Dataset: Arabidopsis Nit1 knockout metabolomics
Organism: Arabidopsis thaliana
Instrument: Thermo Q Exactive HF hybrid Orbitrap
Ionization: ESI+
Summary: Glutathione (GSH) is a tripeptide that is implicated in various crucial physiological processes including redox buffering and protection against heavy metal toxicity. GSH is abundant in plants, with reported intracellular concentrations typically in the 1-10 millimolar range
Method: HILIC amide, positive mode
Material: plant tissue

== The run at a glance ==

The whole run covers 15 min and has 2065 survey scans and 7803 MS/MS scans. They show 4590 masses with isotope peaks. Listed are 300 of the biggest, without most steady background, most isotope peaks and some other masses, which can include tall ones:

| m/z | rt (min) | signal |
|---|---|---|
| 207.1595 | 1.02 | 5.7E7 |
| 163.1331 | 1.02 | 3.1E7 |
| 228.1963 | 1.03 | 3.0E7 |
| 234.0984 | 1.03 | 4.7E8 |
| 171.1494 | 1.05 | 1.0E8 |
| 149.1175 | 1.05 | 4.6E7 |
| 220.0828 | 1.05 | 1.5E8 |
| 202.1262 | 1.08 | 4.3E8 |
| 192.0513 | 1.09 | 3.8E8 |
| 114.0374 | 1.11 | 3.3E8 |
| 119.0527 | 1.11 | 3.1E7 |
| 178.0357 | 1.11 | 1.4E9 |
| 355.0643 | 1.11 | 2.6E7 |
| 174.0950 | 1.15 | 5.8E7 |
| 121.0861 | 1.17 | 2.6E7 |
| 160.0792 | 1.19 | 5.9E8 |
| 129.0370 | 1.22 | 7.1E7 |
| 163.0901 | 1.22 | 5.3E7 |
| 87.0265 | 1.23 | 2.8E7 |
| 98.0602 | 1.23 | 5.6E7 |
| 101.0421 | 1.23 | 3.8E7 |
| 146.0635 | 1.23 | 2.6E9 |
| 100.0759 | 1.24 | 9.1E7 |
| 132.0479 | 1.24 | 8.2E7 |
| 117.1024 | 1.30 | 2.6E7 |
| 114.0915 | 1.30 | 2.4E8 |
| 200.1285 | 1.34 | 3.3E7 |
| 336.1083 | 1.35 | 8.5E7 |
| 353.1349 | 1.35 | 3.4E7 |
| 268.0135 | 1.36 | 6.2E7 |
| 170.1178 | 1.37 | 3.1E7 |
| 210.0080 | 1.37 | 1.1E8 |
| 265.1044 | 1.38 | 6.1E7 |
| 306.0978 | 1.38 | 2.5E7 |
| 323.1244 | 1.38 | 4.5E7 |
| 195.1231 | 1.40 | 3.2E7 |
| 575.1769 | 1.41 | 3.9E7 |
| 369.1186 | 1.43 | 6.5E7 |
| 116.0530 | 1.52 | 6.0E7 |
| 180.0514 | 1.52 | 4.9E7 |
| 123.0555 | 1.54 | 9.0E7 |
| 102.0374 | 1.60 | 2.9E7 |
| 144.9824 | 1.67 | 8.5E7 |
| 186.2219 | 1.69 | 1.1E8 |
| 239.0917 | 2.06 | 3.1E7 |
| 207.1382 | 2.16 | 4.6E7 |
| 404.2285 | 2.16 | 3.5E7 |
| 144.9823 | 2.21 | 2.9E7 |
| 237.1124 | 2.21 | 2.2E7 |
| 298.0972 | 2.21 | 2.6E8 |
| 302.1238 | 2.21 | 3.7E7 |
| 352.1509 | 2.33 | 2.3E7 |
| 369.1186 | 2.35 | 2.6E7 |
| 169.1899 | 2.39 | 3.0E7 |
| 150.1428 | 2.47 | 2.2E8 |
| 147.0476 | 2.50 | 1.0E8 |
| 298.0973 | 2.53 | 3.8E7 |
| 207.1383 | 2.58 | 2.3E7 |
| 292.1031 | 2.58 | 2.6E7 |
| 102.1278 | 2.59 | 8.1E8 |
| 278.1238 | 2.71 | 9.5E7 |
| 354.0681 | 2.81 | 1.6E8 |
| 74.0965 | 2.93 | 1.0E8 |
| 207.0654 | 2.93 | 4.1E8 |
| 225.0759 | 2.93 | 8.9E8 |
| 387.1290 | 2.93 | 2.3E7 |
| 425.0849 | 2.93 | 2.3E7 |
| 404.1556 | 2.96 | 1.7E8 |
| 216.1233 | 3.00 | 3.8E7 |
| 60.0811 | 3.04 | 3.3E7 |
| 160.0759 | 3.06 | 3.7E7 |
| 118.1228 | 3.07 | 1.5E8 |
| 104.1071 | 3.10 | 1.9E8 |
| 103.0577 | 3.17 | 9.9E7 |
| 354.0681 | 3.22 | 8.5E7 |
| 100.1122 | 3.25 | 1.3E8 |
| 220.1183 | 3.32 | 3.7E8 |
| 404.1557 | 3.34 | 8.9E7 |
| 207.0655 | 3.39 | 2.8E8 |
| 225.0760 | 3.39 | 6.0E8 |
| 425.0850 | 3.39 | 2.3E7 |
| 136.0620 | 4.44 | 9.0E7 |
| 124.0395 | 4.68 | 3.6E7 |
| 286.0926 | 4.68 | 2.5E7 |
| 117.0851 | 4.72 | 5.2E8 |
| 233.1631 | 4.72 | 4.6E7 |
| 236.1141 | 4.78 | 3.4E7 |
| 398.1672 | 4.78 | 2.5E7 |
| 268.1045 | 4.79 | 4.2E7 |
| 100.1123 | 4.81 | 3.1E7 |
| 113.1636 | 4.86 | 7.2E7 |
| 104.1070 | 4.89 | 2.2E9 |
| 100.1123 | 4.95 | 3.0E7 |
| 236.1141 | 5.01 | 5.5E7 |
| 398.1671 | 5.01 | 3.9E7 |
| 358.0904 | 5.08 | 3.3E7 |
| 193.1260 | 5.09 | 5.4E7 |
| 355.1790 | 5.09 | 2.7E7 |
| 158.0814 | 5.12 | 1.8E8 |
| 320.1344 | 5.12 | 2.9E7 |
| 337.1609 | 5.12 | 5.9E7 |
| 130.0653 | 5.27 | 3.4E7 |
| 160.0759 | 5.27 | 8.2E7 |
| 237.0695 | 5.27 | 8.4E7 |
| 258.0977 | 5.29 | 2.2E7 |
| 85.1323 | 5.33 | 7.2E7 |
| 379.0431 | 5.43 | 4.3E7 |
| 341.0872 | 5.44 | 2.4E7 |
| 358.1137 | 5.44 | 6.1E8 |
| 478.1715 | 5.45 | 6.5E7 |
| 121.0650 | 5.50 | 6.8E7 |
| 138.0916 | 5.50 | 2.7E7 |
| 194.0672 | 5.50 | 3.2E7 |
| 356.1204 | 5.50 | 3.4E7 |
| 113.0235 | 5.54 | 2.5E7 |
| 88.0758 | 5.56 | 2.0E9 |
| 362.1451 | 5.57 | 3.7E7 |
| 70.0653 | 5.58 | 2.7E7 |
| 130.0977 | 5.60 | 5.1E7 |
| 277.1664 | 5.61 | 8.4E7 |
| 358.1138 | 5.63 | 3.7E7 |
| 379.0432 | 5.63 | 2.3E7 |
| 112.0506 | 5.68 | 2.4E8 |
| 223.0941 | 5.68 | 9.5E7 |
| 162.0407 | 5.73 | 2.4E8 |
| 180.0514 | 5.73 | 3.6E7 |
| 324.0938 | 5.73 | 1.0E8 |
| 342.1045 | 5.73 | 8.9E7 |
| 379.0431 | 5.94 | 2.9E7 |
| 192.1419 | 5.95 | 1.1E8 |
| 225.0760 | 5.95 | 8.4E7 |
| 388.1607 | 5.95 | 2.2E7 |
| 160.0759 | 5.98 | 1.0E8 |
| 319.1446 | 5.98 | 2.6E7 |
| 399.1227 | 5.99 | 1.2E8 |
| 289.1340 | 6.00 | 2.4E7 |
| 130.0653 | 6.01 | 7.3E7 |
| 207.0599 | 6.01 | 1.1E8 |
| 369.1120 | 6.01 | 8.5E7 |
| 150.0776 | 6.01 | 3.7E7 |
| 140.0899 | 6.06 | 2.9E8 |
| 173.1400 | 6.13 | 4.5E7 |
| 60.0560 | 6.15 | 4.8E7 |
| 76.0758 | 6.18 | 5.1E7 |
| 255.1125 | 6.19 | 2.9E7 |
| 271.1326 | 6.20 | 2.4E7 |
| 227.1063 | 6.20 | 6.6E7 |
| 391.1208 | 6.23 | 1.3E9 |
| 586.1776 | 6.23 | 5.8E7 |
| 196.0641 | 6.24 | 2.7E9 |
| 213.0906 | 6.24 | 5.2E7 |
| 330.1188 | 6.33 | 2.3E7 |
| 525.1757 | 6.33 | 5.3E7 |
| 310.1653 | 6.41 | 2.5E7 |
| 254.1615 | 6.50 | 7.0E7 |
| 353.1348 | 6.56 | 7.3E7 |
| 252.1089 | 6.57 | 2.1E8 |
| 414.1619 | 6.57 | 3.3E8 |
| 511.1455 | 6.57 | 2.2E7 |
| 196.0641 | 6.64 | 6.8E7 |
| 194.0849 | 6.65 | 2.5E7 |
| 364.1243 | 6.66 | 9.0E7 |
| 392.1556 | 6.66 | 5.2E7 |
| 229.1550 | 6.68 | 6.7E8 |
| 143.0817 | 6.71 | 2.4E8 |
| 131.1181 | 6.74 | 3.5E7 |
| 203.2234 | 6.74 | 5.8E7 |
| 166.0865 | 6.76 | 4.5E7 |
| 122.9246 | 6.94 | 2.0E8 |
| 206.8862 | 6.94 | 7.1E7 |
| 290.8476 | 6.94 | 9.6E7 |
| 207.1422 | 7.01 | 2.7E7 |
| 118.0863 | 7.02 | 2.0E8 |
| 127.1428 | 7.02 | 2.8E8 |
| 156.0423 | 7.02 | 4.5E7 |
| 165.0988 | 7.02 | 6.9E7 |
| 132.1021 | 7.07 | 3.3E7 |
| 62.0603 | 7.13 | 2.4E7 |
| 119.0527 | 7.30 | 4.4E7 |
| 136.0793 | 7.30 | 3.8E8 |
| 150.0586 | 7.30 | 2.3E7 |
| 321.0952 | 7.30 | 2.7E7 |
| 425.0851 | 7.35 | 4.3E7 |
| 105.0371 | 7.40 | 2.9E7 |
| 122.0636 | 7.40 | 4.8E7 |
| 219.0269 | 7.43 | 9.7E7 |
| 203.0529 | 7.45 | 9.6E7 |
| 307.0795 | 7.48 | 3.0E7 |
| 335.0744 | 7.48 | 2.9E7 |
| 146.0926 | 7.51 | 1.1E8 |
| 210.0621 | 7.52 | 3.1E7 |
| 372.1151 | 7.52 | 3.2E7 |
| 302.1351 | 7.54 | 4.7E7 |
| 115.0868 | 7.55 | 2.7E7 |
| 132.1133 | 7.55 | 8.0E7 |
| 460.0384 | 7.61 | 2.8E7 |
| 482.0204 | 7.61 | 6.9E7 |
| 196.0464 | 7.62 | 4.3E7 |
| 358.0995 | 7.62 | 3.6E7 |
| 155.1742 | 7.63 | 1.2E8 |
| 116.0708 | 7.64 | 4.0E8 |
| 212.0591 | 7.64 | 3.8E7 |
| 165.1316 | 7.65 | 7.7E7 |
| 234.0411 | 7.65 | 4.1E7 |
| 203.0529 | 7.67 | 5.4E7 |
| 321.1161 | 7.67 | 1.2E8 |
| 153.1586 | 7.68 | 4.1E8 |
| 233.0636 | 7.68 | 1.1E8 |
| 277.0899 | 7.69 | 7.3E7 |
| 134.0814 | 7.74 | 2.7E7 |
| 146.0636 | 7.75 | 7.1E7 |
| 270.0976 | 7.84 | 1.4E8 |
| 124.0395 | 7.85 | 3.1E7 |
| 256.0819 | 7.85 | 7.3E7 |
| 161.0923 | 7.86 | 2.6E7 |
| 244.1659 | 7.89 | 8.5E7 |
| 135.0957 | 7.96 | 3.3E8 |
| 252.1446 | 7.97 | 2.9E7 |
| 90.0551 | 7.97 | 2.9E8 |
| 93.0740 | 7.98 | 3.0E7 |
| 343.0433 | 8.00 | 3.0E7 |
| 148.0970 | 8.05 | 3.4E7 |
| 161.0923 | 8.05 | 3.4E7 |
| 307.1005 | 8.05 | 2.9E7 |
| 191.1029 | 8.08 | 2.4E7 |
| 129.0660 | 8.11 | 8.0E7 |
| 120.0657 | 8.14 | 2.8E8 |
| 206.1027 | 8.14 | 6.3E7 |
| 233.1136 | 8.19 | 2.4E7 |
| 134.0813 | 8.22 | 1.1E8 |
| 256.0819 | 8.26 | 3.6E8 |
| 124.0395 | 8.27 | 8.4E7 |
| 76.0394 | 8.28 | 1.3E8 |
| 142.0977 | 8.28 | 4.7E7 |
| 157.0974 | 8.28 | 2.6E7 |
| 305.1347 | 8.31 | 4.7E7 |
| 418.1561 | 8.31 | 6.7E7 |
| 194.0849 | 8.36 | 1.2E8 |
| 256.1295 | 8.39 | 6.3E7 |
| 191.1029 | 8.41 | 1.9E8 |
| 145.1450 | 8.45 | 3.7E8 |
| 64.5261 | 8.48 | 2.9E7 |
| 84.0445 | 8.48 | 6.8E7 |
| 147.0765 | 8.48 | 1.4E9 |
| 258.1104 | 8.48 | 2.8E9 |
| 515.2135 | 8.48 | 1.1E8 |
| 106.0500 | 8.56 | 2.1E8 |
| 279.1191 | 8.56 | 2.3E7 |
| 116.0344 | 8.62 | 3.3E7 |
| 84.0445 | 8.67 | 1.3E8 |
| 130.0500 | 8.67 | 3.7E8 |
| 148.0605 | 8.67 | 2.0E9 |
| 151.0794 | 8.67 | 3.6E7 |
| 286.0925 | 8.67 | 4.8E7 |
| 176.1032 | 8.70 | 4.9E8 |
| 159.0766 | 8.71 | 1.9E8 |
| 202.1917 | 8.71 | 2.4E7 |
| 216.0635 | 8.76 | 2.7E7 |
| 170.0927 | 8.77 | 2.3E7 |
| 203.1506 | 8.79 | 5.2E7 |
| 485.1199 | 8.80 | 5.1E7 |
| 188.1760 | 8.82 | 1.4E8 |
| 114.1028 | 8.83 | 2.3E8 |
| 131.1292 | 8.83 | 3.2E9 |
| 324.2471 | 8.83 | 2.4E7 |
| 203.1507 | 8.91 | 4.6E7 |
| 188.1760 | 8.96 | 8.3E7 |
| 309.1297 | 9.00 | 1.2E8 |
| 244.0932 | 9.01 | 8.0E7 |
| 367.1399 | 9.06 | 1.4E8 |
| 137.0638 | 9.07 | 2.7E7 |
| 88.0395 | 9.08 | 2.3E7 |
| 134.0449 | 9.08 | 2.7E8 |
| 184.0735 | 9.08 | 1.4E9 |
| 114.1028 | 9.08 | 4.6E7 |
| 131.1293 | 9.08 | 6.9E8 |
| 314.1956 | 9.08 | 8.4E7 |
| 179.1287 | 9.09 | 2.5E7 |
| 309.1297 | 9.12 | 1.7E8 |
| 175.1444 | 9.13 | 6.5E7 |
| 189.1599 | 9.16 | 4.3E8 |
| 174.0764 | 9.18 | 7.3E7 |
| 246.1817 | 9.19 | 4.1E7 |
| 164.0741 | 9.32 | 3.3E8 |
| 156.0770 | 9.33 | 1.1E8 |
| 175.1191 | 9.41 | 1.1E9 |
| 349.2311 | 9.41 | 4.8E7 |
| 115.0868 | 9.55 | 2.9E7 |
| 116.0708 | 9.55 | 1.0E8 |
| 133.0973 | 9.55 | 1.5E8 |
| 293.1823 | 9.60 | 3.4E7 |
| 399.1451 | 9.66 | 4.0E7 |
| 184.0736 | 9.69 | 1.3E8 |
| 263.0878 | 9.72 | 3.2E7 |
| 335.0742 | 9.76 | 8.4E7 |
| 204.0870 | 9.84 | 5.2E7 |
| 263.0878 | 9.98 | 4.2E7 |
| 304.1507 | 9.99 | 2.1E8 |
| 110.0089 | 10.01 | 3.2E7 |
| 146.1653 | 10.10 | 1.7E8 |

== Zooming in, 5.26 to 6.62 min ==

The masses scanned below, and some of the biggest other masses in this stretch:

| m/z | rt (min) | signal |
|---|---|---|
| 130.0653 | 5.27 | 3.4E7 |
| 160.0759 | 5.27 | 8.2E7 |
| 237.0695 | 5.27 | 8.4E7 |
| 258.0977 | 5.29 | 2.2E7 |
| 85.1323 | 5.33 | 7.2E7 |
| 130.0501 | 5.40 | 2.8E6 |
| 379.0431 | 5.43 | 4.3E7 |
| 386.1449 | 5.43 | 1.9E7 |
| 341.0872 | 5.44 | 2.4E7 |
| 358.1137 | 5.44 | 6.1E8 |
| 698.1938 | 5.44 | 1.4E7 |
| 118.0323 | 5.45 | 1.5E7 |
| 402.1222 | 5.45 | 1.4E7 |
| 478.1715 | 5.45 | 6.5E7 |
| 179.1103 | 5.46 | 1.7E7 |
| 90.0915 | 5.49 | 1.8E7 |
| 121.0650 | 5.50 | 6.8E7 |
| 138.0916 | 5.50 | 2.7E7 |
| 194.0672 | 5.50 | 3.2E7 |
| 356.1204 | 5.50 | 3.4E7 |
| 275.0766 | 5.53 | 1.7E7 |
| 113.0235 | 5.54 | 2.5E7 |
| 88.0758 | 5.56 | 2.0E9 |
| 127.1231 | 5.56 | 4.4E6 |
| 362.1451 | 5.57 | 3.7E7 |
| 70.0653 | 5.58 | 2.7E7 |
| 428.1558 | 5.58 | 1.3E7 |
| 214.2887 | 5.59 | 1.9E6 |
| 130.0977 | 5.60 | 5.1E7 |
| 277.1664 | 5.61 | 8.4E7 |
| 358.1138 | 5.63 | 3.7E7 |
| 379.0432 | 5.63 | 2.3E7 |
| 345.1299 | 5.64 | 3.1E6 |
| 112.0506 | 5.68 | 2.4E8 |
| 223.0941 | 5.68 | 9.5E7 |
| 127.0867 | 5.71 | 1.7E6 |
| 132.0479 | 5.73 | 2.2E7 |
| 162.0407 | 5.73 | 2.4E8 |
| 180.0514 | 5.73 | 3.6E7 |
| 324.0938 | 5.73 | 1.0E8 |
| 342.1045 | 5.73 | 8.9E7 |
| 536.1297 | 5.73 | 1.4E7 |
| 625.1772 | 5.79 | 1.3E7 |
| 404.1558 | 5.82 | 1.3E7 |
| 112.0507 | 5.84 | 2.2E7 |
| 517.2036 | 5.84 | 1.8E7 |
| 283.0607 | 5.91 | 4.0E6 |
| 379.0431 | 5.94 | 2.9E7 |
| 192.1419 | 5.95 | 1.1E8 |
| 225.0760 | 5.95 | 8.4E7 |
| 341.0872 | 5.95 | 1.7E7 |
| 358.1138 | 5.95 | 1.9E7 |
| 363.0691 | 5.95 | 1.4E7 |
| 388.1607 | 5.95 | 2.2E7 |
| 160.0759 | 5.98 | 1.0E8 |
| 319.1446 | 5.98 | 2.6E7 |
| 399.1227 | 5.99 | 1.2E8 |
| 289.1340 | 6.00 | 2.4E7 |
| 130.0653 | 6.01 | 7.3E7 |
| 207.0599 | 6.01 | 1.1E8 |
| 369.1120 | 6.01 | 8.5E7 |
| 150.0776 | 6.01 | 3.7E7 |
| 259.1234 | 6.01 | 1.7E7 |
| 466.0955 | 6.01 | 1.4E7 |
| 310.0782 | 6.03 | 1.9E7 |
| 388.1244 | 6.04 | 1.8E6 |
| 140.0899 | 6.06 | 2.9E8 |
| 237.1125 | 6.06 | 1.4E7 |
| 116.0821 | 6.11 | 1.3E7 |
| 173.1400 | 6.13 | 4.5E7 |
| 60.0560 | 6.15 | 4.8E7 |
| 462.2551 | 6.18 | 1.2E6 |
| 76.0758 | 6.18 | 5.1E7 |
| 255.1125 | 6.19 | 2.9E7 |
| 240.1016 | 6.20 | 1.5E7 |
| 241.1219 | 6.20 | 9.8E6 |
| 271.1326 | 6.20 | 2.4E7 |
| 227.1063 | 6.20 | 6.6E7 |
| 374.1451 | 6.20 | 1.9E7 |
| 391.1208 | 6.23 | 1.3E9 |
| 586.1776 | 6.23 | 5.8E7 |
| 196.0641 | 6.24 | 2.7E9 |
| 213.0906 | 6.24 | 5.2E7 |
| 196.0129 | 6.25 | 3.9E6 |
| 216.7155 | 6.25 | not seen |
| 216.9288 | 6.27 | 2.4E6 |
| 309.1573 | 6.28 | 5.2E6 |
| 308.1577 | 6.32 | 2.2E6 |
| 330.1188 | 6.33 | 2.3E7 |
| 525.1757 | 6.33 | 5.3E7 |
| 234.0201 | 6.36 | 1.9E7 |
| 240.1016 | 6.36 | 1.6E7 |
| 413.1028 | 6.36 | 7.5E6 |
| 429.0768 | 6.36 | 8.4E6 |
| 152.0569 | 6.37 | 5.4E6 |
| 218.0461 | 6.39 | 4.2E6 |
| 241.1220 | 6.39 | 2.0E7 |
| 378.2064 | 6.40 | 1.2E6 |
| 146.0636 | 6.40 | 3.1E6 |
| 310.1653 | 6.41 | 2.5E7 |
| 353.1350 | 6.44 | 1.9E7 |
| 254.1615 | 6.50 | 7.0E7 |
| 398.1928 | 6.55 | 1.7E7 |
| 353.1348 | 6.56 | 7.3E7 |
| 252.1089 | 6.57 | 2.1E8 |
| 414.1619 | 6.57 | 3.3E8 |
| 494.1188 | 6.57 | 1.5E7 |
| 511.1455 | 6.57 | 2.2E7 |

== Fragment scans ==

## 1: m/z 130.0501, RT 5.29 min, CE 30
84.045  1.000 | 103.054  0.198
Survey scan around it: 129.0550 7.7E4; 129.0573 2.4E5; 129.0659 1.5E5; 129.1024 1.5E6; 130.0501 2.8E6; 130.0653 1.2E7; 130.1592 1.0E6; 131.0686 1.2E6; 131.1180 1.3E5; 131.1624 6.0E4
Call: The ion is C5H8NO3+. A better scan would help confirm this. (p = 0.98) The spectrum may be mixed.
Annotated peaks: 84.045 = C4H6NO+ loss of CH2O2
Chance of each structure for C5H7NO3 [M+H]+: Pyroglutamic acid, O=C1CCC(C(=O)O)N1 10%; other 90%

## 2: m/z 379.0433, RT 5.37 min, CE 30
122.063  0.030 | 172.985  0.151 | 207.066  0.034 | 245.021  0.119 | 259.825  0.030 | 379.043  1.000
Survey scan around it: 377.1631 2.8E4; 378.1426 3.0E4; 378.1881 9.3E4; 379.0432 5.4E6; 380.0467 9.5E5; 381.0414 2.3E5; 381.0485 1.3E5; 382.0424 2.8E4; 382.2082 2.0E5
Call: Tentatively Sinapoyl malate, COc1cc(C=CC(=O)OC(CC(=O)O)C(=O)O)cc(OC)c1O (C15H16O9, [M+K]+). (p = 0.52). Class: Cinnamic acids and derivatives. This ion alone may not settle the call.
Annotated peaks: 172.985 = C4H6KO5+; 207.066 = C11H11O4+; 245.021 = C11H10KO4+; 379.043 = C15H16KO9+ (precursor)

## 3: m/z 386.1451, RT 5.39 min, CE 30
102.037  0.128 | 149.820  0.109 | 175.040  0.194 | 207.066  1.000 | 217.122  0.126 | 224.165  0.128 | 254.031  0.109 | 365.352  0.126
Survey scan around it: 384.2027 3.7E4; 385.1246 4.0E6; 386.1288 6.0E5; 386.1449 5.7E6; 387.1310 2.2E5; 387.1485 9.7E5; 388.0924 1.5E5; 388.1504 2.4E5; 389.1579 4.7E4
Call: Best ion formula, uncertain: C17H24NO9+. (p = 0.90).
Annotated peaks: 207.066 = C11H11O4+; 217.122 = C14H17O2+; 224.165 = C13H22NO2+

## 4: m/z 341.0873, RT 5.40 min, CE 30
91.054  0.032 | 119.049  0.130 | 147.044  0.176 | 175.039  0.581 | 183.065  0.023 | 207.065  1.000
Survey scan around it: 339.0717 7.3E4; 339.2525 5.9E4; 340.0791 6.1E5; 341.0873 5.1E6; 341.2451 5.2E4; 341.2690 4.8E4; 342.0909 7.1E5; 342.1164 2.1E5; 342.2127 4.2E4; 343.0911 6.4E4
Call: Appears at about the same time as scan 2, and the two masses fit one molecule, C15H16O9, as [M+K]+ there and [M+H]+ here. Putatively Sinapoyl malate (C15H16O9, [M+H]+): COc1cc(C=CC(=O)OC(CC(=O)O)C(=O)O)cc(OC)c1O. Class: Phenylpropanoids and polyketides > Cinnamic acids and derivatives.
Annotated peaks: 91.054 = C7H7+ benzyl/tropylium; 119.049 = C8H7O+; 147.044 = C9H7O2+ coumaroyl acylium; 175.039 = C10H7O3+; 207.065 = C11H11O4+ from *C(=O)C=Cc1cc(OC)c(O)c(OC)c1

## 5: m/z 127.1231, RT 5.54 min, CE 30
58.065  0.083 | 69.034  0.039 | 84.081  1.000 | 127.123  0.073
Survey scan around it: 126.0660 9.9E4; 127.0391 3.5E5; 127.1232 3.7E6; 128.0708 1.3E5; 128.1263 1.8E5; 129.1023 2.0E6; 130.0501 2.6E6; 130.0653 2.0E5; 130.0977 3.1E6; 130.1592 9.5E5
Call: Likely formula C7H14N2 ([M+H]+, ion C7H15N2+). (p = 0.72).
Annotated peaks: 58.065 = C3H8N+ loss of C4H7N; 84.081 = C5H10N+ loss of C2H5N; 127.123 = C7H15N2+ (precursor)

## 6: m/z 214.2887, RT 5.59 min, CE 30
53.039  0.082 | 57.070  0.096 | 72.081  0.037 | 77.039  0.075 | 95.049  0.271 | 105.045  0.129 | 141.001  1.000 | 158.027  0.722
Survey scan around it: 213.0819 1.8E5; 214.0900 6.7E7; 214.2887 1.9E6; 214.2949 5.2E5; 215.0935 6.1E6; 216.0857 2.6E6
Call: Unassigned. The spectrum may be mixed.

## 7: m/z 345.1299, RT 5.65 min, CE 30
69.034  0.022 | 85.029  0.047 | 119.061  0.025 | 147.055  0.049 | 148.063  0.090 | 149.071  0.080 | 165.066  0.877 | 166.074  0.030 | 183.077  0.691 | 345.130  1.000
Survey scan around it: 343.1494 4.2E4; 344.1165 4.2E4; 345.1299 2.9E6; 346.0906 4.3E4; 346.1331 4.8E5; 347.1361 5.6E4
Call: Likely formula C14H20N2O8 ([M+H]+, ion C14H21N2O8+). (p = 0.96).
Annotated peaks: 85.029 = C4H5O2+; 147.055 = C8H7N2O+; 148.063 = C8H8N2O+•; 149.071 = C8H9N2O+; 165.066 = C8H9N2O2+; 183.077 = C8H11N2O3+; 345.130 = C14H21N2O8+ (precursor)

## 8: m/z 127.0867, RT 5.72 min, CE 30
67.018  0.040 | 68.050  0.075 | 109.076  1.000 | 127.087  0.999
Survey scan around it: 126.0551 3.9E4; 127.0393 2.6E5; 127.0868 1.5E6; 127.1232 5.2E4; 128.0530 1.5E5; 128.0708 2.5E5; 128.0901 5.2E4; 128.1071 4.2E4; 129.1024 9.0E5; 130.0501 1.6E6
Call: Likely formula C6H10N2O ([M+H]+, ion C6H11N2O+). (p = 0.99).
Annotated peaks: 68.050 = C4H6N+ loss of C2H5NO; 109.076 = C6H9N2+ loss of H2O; 127.087 = C6H11N2O+ (precursor)

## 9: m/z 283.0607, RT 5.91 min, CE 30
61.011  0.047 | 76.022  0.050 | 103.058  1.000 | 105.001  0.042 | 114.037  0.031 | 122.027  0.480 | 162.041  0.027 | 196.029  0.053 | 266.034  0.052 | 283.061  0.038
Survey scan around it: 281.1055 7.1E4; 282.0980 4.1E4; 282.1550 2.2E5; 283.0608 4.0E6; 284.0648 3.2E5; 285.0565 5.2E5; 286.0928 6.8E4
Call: Likely formula C9H18N2O2S3 ([M+H]+, ion C9H19N2O2S3+). (p = 0.93). Class: Carboxylic acids and derivatives.
Annotated peaks: 61.011 = C2H5S+; 76.022 = C2H6NS+; 103.058 = C5H11S+; 105.001 = C3H5O2S+; 122.027 = C3H8NO2S+; 196.029 = C6H14NS3+ loss of C3H5NO2; 266.034 = C9H16NO2S3+ loss of NH3; 283.061 = C9H19N2O2S3+ (precursor)
Chance of each structure for C9H18N2O2S3 [M+H]+: CSCCCCNC(=S)SCC(N)C(=O)O 44%; other 56%

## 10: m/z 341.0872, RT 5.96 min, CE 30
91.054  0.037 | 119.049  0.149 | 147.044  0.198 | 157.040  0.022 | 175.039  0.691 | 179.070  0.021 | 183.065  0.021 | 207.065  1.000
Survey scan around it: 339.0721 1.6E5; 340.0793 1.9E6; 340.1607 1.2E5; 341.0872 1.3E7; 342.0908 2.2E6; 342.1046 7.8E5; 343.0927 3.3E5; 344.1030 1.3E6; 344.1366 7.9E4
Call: [M+H]+ of Sinapoyl malate (C15H16O9); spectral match. COc1cc(C=CC(=O)OC(CC(=O)O)C(=O)O)cc(OC)c1O. (Phenylpropanoids and polyketides > Cinnamic acids and derivatives).
Annotated peaks: 91.054 = C7H7+ benzyl/tropylium; 119.049 = C8H7O+; 147.044 = C9H7O2+ coumaroyl acylium; 175.039 = C10H7O3+; 179.070 = C10H11O3+ from *C=Cc1cc(OC)c(O)c(OC)c1; 207.065 = C11H11O4+ from *C(=O)C=Cc1cc(OC)c(O)c(OC)c1

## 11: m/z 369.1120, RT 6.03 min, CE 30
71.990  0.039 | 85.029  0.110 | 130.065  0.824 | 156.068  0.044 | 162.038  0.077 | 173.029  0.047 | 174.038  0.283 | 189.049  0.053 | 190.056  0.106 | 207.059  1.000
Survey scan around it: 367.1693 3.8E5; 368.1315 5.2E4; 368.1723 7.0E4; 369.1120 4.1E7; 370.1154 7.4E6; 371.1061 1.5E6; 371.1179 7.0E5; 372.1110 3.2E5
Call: The ion is C16H21N2O6S+. (p = 1.00).
Annotated peaks: 85.029 = C4H5O2+; 130.065 = C9H8N+; 162.038 = C9H8NS+; 174.038 = C10H8NS+; 189.049 = C10H9N2S+; 190.056 = C10H10N2S+•; 207.059 = C10H11N2OS+

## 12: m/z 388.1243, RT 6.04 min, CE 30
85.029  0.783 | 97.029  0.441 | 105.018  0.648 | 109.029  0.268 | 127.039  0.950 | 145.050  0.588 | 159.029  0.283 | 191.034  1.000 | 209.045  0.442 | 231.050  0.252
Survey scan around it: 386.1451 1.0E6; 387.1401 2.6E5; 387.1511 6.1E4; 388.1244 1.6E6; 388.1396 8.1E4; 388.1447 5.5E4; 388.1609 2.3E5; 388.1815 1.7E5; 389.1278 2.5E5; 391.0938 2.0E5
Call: Likely formula C16H18O10 ([M+NH4]+, ion C16H22NO10+). (p = 0.85).
Annotated peaks: 85.029 = C4H5O2+; 97.029 = C5H5O2+; 105.018 = C3H5O4+; 109.029 = C6H5O2+; 127.039 = C6H7O3+; 145.050 = C6H9O4+; 159.029 = C6H7O5+; 191.034 = C10H7O4+; 209.045 = C10H9O5+; 231.050 = C9H11O7+
Chance of each structure for C16H18O10 [M+NH4]+: O=C(O)CC(=O)OCC1OC(OC(=O)c2ccccc2)C(O)C(O)C1O (in silico) 15%; O=Cc1ccccc1OC1OC(COC(=O)CC(=O)O)C(O)C(O)C1O (in silico) 3%; other 82%

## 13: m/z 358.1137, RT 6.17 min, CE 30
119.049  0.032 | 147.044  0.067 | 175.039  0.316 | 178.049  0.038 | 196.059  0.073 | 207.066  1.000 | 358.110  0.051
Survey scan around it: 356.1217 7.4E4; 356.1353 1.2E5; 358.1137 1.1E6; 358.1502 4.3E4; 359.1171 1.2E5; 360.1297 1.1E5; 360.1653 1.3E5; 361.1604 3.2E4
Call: This mass peaks at the same time as that of scan 10, and the two masses fit one molecule, C15H16O9, as [M+H]+ there and [M+NH4]+ here. Tentatively Sinapoyl malate, COc1cc(C=CC(=O)OC(CC(=O)O)C(=O)O)cc(OC)c1O (C15H16O9, [M+NH4]+). (p = 0.55). Class: Cinnamic acids and derivatives.
Annotated peaks: 147.044 = C9H7O2+; 175.039 = C10H7O3+; 207.066 = C11H11O4+; 358.110 = C15H20NO9+ (precursor)
Chance of each structure for C15H16O9 [M+NH4]+: Sinapoyl malate, COc1cc(C=CC(=O)OC(CC(=O)O)C(=O)O)cc(OC)c1O 55%; other 45%

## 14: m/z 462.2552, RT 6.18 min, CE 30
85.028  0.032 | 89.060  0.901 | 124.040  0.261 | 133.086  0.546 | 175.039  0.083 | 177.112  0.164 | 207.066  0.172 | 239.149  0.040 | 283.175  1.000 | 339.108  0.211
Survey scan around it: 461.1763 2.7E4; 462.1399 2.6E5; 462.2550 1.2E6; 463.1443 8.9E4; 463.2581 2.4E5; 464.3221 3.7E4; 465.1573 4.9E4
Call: The ion is C18H40NO12+. (p = 0.99). Class: Organooxygen compounds.
Annotated peaks: 89.060 = C4H9O2+; 133.086 = C6H13O3+; 175.039 = C10H7O3+; 177.112 = C8H17O4+; 207.066 = C11H11O4+; 283.175 = C12H27O7+

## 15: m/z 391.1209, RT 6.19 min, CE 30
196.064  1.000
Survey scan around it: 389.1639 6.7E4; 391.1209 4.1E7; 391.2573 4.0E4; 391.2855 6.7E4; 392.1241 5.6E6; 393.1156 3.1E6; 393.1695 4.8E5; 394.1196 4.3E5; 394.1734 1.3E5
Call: [2M+H]+ of C6H13NO4S, probably MES, O=S(=O)(O)CCN1CCOCC1. This ion alone may not settle the call. (p = 0.88).
Annotated peaks: 196.064 = C6H14NO4S+

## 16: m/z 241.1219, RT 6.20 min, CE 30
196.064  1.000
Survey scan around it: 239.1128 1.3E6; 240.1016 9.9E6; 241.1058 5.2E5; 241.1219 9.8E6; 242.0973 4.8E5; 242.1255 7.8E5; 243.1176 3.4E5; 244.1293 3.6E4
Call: Best ion formula, uncertain: C8H21N2O4S+. A better scan would help confirm this. (p = 0.76).
Annotated peaks: 196.064 = C6H14NO4S+ loss of C2H7N

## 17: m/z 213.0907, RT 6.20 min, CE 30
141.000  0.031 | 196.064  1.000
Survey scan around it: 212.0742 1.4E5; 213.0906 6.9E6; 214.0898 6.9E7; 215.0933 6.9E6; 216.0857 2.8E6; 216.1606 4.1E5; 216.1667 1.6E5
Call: Comes out with scan 15, and the two masses fit one molecule, C6H13NO4S, as [2M+H]+ there and [M+NH4]+ here. So this ion is probably C6H17N2O4S+.
Annotated peaks: 196.064 = C6H14NO4S+ loss of NH3

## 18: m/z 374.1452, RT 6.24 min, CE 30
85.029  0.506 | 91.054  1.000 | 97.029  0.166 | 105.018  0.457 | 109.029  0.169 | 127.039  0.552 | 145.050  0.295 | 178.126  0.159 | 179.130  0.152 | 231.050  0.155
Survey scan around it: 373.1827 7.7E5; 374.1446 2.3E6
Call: Tentatively O=C(O)CC(=O)OCC1OC(OCc2ccccc2)C(O)C(O)C1O or a related isomer (C16H20O9, [M+NH4]+). (p = 0.56). Class: Organooxygen compounds.
Annotated peaks: 85.029 = C4H5O2+; 91.054 = C7H7+; 97.029 = C5H5O2+; 105.018 = C3H5O4+; 109.029 = C6H5O2+; 127.039 = C6H7O3+; 145.050 = C6H9O4+; 179.130 = C11H17NO+•; 231.050 = C9H11O7+

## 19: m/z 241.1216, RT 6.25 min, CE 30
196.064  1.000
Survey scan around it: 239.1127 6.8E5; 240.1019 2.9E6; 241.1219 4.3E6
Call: The ion is C8H21N2O4S+. A better scan would help confirm this. (p = 0.92).
Annotated peaks: 196.064 = C6H14NO4S+ loss of C2H7N

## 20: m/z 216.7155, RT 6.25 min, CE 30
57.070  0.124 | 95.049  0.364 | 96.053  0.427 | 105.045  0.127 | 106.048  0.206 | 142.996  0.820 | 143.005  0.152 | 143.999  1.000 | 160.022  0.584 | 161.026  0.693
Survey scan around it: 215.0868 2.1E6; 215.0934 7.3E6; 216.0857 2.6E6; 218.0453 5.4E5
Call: Unassigned.

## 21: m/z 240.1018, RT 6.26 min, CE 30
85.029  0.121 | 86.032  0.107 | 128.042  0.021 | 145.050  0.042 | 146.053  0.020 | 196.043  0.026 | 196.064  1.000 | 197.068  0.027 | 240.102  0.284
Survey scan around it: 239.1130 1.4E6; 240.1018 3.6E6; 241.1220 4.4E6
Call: Ranked ion formulas (unconfirmed): C7H18N3O4S+, score 0.33.

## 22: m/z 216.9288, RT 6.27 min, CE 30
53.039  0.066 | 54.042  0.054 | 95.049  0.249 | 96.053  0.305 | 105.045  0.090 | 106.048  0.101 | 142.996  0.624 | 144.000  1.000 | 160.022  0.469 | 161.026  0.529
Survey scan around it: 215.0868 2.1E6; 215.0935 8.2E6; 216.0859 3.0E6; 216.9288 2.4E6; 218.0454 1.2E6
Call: Unassigned.

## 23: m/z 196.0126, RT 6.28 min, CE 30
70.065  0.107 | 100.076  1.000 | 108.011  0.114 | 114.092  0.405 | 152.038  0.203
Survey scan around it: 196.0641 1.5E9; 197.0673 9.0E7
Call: No annotation. The spectrum may be mixed.

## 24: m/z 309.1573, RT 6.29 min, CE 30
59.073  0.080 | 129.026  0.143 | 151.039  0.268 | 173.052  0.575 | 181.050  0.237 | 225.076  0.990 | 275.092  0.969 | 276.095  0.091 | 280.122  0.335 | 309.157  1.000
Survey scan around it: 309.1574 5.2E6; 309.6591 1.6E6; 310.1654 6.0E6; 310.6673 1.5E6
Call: Unassigned.

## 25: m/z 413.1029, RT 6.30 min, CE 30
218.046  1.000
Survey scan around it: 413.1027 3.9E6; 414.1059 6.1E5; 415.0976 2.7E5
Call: [2M+Na]+ of C6H13NO4S; probably MES, O=S(=O)(O)CCN1CCOCC1 or a near isomer. This ion alone may not settle the call. (p = 0.73)

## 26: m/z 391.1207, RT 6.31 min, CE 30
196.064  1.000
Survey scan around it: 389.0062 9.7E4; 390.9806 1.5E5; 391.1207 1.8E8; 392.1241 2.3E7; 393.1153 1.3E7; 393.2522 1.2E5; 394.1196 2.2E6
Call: [2M+H]+ of C6H13NO4S, probably MES, O=S(=O)(O)CCN1CCOCC1. This ion alone may not settle the call. (p = 0.88).
Annotated peaks: 196.064 = C6H14NO4S+

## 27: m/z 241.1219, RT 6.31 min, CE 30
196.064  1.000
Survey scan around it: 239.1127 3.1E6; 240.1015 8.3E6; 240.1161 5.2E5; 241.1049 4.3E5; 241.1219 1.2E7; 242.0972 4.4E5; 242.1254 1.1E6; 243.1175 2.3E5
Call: The ion is C8H21N2O4S+. A better scan would help confirm this. (p = 0.92).
Annotated peaks: 196.064 = C6H14NO4S+ loss of C2H7N

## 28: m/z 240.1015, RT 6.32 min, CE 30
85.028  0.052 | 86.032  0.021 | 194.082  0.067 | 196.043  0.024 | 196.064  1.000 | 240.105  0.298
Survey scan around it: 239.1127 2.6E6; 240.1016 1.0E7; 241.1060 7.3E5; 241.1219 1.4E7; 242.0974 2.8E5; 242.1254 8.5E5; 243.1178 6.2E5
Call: Ranked ion formulas (unconfirmed): C7H18N3O4S+, score 0.73. If right, neutral C7H17N3O4S, [M+H]+. Assuming C7H18N3O4S+: fragments: 196.064 C6H14NO4S+, 85.028 C4H5O2+.

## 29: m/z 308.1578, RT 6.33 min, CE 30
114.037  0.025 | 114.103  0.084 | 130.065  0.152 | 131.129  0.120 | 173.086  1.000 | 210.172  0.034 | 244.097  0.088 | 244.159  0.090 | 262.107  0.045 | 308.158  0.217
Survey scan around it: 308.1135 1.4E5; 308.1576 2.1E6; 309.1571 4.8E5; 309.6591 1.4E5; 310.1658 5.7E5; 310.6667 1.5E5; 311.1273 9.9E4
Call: Low-mass fragments fit 131.129 C5H15N4+, 114.103 C5H12N3+.

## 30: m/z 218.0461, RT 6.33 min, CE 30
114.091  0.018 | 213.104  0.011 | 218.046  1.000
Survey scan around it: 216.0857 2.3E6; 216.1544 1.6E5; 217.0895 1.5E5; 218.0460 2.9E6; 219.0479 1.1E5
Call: Elutes with scan 25, and together they fit one molecule, C6H13NO4S, as [2M+Na]+ there and [M+Na]+ here. [M+Na]+ of C6H13NO4S; probably MES, O=S(=O)(O)CCN1CCOCC1 or a near isomer. (p = 0.77).
Annotated peaks: 114.091 = C6H12NO+; 218.046 = C6H13NNaO4S+ (precursor)
Chance of each structure for C6H13NO4S [M+Na]+: MES, O=S(=O)(O)CCN1CCOCC1 21%; other 79%

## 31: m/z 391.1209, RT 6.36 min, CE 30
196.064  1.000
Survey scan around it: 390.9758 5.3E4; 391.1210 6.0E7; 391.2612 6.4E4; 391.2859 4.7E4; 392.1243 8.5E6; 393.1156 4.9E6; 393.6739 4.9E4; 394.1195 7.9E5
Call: [2M+H]+ of C6H13NO4S, probably MES, O=S(=O)(O)CCN1CCOCC1. This ion alone may not settle the call. (p = 0.87).
Annotated peaks: 196.064 = C6H14NO4S+

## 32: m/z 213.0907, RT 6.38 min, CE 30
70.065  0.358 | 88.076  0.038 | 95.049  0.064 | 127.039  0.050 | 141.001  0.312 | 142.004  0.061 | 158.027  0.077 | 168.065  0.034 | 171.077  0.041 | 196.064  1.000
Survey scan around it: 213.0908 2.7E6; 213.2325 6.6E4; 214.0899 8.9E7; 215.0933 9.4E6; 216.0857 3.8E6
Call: Elutes with scan 15, and the two masses fit one molecule, C6H13NO4S, as [2M+H]+ there and [M+NH4]+ here. The ion is then C6H17N2O4S+.
Annotated peaks: 70.065 = C4H8N+; 95.049 = C6H7O+; 196.064 = C6H14NO4S+ loss of NH3

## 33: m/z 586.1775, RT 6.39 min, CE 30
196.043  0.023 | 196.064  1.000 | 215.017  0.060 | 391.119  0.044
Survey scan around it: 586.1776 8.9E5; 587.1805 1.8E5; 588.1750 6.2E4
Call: Ranked ion formulas (unconfirmed): C26H36NO10S2+, score 0.08.

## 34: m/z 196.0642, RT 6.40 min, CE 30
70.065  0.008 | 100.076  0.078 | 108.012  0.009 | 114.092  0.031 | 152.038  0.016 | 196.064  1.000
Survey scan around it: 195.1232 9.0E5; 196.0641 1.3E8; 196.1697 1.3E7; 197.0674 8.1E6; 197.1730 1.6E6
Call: This mass peaks at the same time as that of scan 15, and together they fit one molecule, C6H13NO4S, as [2M+H]+ there and [M+H]+ here. [M+H]+ of MES (C6H13NO4S); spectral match. O=S(=O)(O)CCN1CCOCC1. Compound class: Oxazinanes.
Annotated peaks: 70.065 = C4H8N+; 100.076 = C5H10NO+ methylene-morpholinium; 108.012 = C2H6NO2S+ loss of C4H8O2; 114.092 = C6H12NO+ from *CCN1CCOCC1; 152.038 = C4H10NO3S+ loss of C2H4O; 196.064 = C6H14NO4S+ (precursor)

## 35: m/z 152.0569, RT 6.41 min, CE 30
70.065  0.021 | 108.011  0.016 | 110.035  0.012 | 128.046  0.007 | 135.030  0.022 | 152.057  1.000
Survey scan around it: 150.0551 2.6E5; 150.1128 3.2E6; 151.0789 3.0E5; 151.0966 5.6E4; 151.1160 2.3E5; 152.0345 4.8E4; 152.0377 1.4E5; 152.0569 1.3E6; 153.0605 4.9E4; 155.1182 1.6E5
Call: The ion is C5H6N5O+.

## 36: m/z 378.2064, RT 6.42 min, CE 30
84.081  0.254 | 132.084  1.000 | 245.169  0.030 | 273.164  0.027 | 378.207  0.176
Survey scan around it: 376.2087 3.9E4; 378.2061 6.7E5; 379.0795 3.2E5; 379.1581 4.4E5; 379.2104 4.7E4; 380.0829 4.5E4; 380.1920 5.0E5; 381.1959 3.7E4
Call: Likely formula C16H31N3O5S ([M+H]+, ion C16H32N3O5S+). (p = 0.93).
Annotated peaks: 84.081 = C5H10N+; 132.084 = C6H14NS+; 378.207 = C16H32N3O5S+ (precursor)

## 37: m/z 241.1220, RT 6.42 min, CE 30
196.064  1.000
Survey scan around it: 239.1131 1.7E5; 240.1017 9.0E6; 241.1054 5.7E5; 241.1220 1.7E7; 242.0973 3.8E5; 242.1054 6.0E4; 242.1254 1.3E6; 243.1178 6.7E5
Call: The ion is C8H21N2O4S+. A better scan would help confirm this. (p = 0.92).
Annotated peaks: 196.064 = C6H14NO4S+ loss of C2H7N

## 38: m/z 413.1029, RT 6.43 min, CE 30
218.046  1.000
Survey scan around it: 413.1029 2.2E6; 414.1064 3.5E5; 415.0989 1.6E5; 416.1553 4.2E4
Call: Tentatively MES, O=S(=O)(O)CCN1CCOCC1 or a related isomer (C6H13NO4S, [2M+Na]+). This ion alone may not settle the call. (p = 0.67).
Annotated peaks: 218.046 = C6H13NNaO4S+

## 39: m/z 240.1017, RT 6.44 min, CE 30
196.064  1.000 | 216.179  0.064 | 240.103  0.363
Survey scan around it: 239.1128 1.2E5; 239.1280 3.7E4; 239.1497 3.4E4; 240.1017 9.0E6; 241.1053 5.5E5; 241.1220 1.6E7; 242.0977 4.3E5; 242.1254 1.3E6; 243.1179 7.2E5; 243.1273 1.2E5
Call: Ranked ion formulas (unconfirmed): C7H18N3O4S+, score 0.61. If right, neutral C7H17N3O4S, [M+H]+.

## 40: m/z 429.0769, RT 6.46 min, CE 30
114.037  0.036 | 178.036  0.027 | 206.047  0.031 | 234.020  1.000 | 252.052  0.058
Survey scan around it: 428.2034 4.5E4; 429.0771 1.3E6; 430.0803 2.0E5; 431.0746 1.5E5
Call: Elutes with scan 25, and the two masses fit one molecule, C6H13NO4S, as [2M+Na]+ there and [2M+K]+ here. So this ion is probably C12H26KN2O8S2+.
Annotated peaks: 234.020 = C6H13KNO4S+

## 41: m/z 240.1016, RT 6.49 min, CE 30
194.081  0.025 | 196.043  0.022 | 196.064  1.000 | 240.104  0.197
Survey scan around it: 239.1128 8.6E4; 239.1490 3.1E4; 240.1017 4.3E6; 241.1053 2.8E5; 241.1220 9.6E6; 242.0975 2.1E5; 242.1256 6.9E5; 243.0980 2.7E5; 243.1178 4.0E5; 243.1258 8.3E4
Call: Ranked ion formulas (unconfirmed): C7H18N3O4S+, score 0.74. If right, neutral C7H17N3O4S, [M+H]+.

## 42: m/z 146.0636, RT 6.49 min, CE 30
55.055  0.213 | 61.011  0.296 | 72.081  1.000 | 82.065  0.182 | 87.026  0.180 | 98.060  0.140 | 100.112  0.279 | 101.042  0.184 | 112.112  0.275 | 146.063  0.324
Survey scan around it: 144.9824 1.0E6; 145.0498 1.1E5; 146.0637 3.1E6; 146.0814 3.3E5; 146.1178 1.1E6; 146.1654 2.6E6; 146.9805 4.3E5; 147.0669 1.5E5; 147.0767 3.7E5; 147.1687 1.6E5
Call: Tentatively 5-methylsulfinylpentyl nitrile, C[S+]([O-])CCCCC#N or a related isomer (C6H11NOS, [M+H]+). (p = 0.51) Class: Sulfoxides. The spectrum may be mixed.
Annotated peaks: 55.055 = C4H7+ loss of C2H5NOS; 61.011 = C2H5S+ loss of C4H7NO; 72.081 = C4H10N+ loss of C2H2OS; 82.065 = C5H8N+ loss of CH4OS; 87.026 = C4H7S+ loss of C2H5NO; 98.060 = C5H8NO+ loss of CH4S; 101.042 = C5H9S+ loss of CH3NO; 146.063 = C6H12NOS+ (precursor)
Chance of each structure for C6H11NOS [M+H]+: 5-methylsulfinylpentyl nitrile, C[S+]([O-])CCCCC#N 38%; other 62%

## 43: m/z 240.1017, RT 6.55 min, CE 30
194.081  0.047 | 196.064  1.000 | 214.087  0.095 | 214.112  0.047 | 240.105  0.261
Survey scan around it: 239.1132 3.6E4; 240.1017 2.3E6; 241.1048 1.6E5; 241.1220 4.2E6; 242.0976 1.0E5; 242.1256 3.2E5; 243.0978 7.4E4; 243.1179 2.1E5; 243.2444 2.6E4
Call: Ranked ion formulas (unconfirmed): C7H18N3O4S+, score 0.54. If right, neutral C7H17N3O4S, [M+H]+. Assuming C7H18N3O4S+: peaks explained: 214.087 C5H16N3O4S+, 196.064 C6H14NO4S+.

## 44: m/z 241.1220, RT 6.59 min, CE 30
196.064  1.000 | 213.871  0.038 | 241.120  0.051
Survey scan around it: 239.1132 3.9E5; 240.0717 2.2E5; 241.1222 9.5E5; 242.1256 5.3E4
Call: The ion is C8H21N2O4S+. A better scan would help confirm this. (p = 0.92).
Annotated peaks: 196.064 = C6H14NO4S+ loss of C2H7N; 241.120 = C8H21N2O4S+ (precursor)

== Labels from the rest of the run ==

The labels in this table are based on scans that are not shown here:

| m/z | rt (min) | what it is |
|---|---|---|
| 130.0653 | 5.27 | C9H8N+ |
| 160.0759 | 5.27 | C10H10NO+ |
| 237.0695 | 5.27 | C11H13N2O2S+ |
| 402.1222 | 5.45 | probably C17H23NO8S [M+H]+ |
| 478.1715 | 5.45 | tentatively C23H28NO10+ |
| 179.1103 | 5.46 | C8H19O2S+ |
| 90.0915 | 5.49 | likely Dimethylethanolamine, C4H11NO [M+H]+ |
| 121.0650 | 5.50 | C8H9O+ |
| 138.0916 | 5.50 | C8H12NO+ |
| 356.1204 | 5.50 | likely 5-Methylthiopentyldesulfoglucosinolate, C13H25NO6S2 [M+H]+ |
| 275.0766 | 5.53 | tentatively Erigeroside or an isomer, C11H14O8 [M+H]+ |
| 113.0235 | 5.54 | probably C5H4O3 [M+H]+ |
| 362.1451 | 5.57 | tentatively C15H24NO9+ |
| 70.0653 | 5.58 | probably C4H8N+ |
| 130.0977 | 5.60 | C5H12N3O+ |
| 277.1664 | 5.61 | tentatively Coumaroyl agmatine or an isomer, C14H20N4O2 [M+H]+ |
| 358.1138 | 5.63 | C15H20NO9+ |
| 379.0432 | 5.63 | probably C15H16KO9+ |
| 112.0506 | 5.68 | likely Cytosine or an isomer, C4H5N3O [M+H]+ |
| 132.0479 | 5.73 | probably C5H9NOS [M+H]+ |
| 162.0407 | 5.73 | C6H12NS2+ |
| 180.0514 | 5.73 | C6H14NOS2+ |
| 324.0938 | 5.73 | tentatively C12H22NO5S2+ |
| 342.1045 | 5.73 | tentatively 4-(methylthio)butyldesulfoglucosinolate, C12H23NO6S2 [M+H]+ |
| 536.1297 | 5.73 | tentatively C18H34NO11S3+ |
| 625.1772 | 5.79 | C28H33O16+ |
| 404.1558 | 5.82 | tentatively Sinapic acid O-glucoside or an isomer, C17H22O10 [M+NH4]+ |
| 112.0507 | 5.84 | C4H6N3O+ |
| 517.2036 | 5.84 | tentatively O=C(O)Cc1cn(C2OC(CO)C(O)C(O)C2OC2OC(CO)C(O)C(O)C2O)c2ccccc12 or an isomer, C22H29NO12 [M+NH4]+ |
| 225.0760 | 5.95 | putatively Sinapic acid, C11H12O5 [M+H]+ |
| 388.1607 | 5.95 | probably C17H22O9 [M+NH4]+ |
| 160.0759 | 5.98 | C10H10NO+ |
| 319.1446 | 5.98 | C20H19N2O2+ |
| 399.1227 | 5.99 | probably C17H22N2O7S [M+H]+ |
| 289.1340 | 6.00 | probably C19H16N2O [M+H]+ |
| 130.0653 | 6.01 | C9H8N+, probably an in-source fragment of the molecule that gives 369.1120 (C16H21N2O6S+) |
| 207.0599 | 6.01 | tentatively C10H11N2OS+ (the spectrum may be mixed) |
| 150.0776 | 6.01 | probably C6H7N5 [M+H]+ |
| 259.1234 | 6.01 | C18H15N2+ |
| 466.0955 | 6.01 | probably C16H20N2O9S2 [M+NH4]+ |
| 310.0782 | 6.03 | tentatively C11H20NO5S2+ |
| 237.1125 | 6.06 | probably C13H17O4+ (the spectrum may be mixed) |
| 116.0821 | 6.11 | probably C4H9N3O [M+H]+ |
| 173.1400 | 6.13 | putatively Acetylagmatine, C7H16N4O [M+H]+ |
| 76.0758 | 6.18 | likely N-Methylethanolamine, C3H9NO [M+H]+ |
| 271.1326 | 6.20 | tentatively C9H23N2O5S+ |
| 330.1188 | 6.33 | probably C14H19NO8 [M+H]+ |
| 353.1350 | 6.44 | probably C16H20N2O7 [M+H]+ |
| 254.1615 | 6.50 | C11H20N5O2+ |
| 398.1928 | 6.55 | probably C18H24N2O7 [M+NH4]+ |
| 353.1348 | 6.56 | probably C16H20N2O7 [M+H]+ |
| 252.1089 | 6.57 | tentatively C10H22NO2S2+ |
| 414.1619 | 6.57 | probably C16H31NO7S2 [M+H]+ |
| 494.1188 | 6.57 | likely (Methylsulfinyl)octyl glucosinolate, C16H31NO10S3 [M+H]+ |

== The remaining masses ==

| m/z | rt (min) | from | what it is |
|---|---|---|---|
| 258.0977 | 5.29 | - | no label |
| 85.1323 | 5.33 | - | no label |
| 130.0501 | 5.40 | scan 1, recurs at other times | probably C5H8NO3+ (the spectrum may be mixed) (perhaps background, or a peak's tail) |
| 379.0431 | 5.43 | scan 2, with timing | probably [M+K]+ of the molecule that gives 341.0872 (putatively Sinapoyl malate) |
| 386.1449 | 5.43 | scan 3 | tentatively C17H24NO9+ |
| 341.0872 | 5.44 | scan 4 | putatively Sinapoyl malate, C15H16O9 [M+H]+ |
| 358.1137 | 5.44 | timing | probably [M+NH4]+ of the molecule that gives 341.0872 (putatively Sinapoyl malate) |
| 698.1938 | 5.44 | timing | probably [2M+NH4]+ of the molecule that gives 341.0872 (putatively Sinapoyl malate) |
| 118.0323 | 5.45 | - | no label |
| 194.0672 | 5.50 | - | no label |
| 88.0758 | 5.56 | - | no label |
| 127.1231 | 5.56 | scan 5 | probably C7H14N2 [M+H]+ |
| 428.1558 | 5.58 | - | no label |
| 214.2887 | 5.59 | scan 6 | no label |
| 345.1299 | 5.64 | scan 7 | probably C14H20N2O8 [M+H]+ |
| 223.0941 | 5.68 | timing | probably [2M+H]+ of the molecule that gives 112.0506 (likely Cytosine or an isomer) |
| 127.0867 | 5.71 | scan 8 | probably C6H10N2O [M+H]+ |
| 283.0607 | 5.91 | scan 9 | probably C9H18N2O2S3 [M+H]+ |
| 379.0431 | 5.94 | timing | probably [M+K]+ of the molecule that gives 341.0872 (putatively Sinapoyl malate) |
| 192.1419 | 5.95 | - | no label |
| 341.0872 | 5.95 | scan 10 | putatively Sinapoyl malate, C15H16O9 [M+H]+ |
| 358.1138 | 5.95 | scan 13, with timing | probably [M+NH4]+ of the molecule that gives 341.0872 (putatively Sinapoyl malate) |
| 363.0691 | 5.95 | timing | probably [M+Na]+ of the molecule that gives 341.0872 (putatively Sinapoyl malate) |
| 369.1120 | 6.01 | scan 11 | C16H21N2O6S+ |
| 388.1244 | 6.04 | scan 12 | probably C16H18O10 [M+NH4]+ |
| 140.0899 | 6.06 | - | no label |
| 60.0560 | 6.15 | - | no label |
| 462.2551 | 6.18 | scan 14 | C18H40NO12+ |
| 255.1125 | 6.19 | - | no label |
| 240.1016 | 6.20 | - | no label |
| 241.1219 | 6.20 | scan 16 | tentatively C8H21N2O4S+ |
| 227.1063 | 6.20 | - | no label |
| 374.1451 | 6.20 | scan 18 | tentatively O=C(O)CC(=O)OCC1OC(OCc2ccccc2)C(O)C(O)C1O or an isomer, C16H20O9 [M+NH4]+ |
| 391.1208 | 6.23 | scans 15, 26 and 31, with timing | probably [2M+H]+ of the molecule that gives 196.0641 (putatively MES), usually a lab contaminant |
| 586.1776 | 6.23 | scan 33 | no label |
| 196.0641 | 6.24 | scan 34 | putatively MES, C6H13NO4S [M+H]+, usually a lab contaminant |
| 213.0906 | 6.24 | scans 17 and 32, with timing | probably [M+NH4]+ of the molecule that gives 196.0641 (putatively MES), usually a lab contaminant |
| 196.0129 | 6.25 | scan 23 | no label |
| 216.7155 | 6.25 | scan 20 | no label |
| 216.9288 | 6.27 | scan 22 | no label |
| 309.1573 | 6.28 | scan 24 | no label |
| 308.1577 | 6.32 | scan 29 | no label |
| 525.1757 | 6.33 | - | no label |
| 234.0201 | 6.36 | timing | probably [M+K]+ of the molecule that gives 218.0461 (likely MES or an isomer), usually a lab contaminant |
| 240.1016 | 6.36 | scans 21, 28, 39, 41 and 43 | no label |
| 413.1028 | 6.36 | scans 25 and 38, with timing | probably [2M+Na]+ of the molecule that gives 218.0461 (likely MES or an isomer), usually a lab contaminant |
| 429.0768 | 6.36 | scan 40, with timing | probably [2M+K]+ of the molecule that gives 218.0461 (likely MES or an isomer), usually a lab contaminant |
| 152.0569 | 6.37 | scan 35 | probably C5H6N5O+ |
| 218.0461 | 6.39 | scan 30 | likely MES or an isomer, C6H13NO4S [M+Na]+, usually a lab contaminant |
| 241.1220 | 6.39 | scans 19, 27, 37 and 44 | probably C8H21N2O4S+ |
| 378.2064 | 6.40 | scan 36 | probably C16H31N3O5S [M+H]+ |
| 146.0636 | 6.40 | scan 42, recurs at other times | tentatively 5-methylsulfinylpentyl nitrile or an isomer, C6H11NOS [M+H]+ (the spectrum may be mixed) (perhaps background, or a peak's tail) |
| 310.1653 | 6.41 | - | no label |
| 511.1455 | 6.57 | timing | probably [M+NH4]+ of the molecule that gives 494.1188 (likely (Methylsulfinyl)octyl glucosinolate) |

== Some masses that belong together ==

- At 5.44 min, 4 masses probably come from one molecule, putatively Sinapoyl malate (C15H16O9): 341.0872 [M+H]+, 358.1137 [M+NH4]+, 379.0431 [M+K]+ and 698.1938 [2M+NH4]+.
- At 5.68 min, 2 masses probably come from one molecule, likely Cytosine or an isomer (C4H5N3O): 112.0506 [M+H]+ and 223.0941 [2M+H]+.
- At 5.95 min, 4 masses probably come from one molecule, putatively Sinapoyl malate (C15H16O9): 341.0872 [M+H]+, 363.0691 [M+Na]+, 358.1138 [M+NH4]+ and 379.0431 [M+K]+.
- At 6.24 min, 3 masses probably come from one molecule, putatively MES (C6H13NO4S), usually a lab contaminant: 196.0641 [M+H]+, 213.0906 [M+NH4]+ and 391.1208 [2M+H]+.
- At 6.39 min, 4 masses probably come from one molecule, likely MES or an isomer (C6H13NO4S), usually a lab contaminant: 218.0461 [M+Na]+, 234.0201 [M+K]+, 413.1028 [2M+Na]+ and 429.0768 [2M+K]+.
- At 6.57 min, 2 masses probably come from one molecule, likely (Methylsulfinyl)octyl glucosinolate (C16H31NO10S3): 494.1188 [M+H]+ and 511.1455 [M+NH4]+.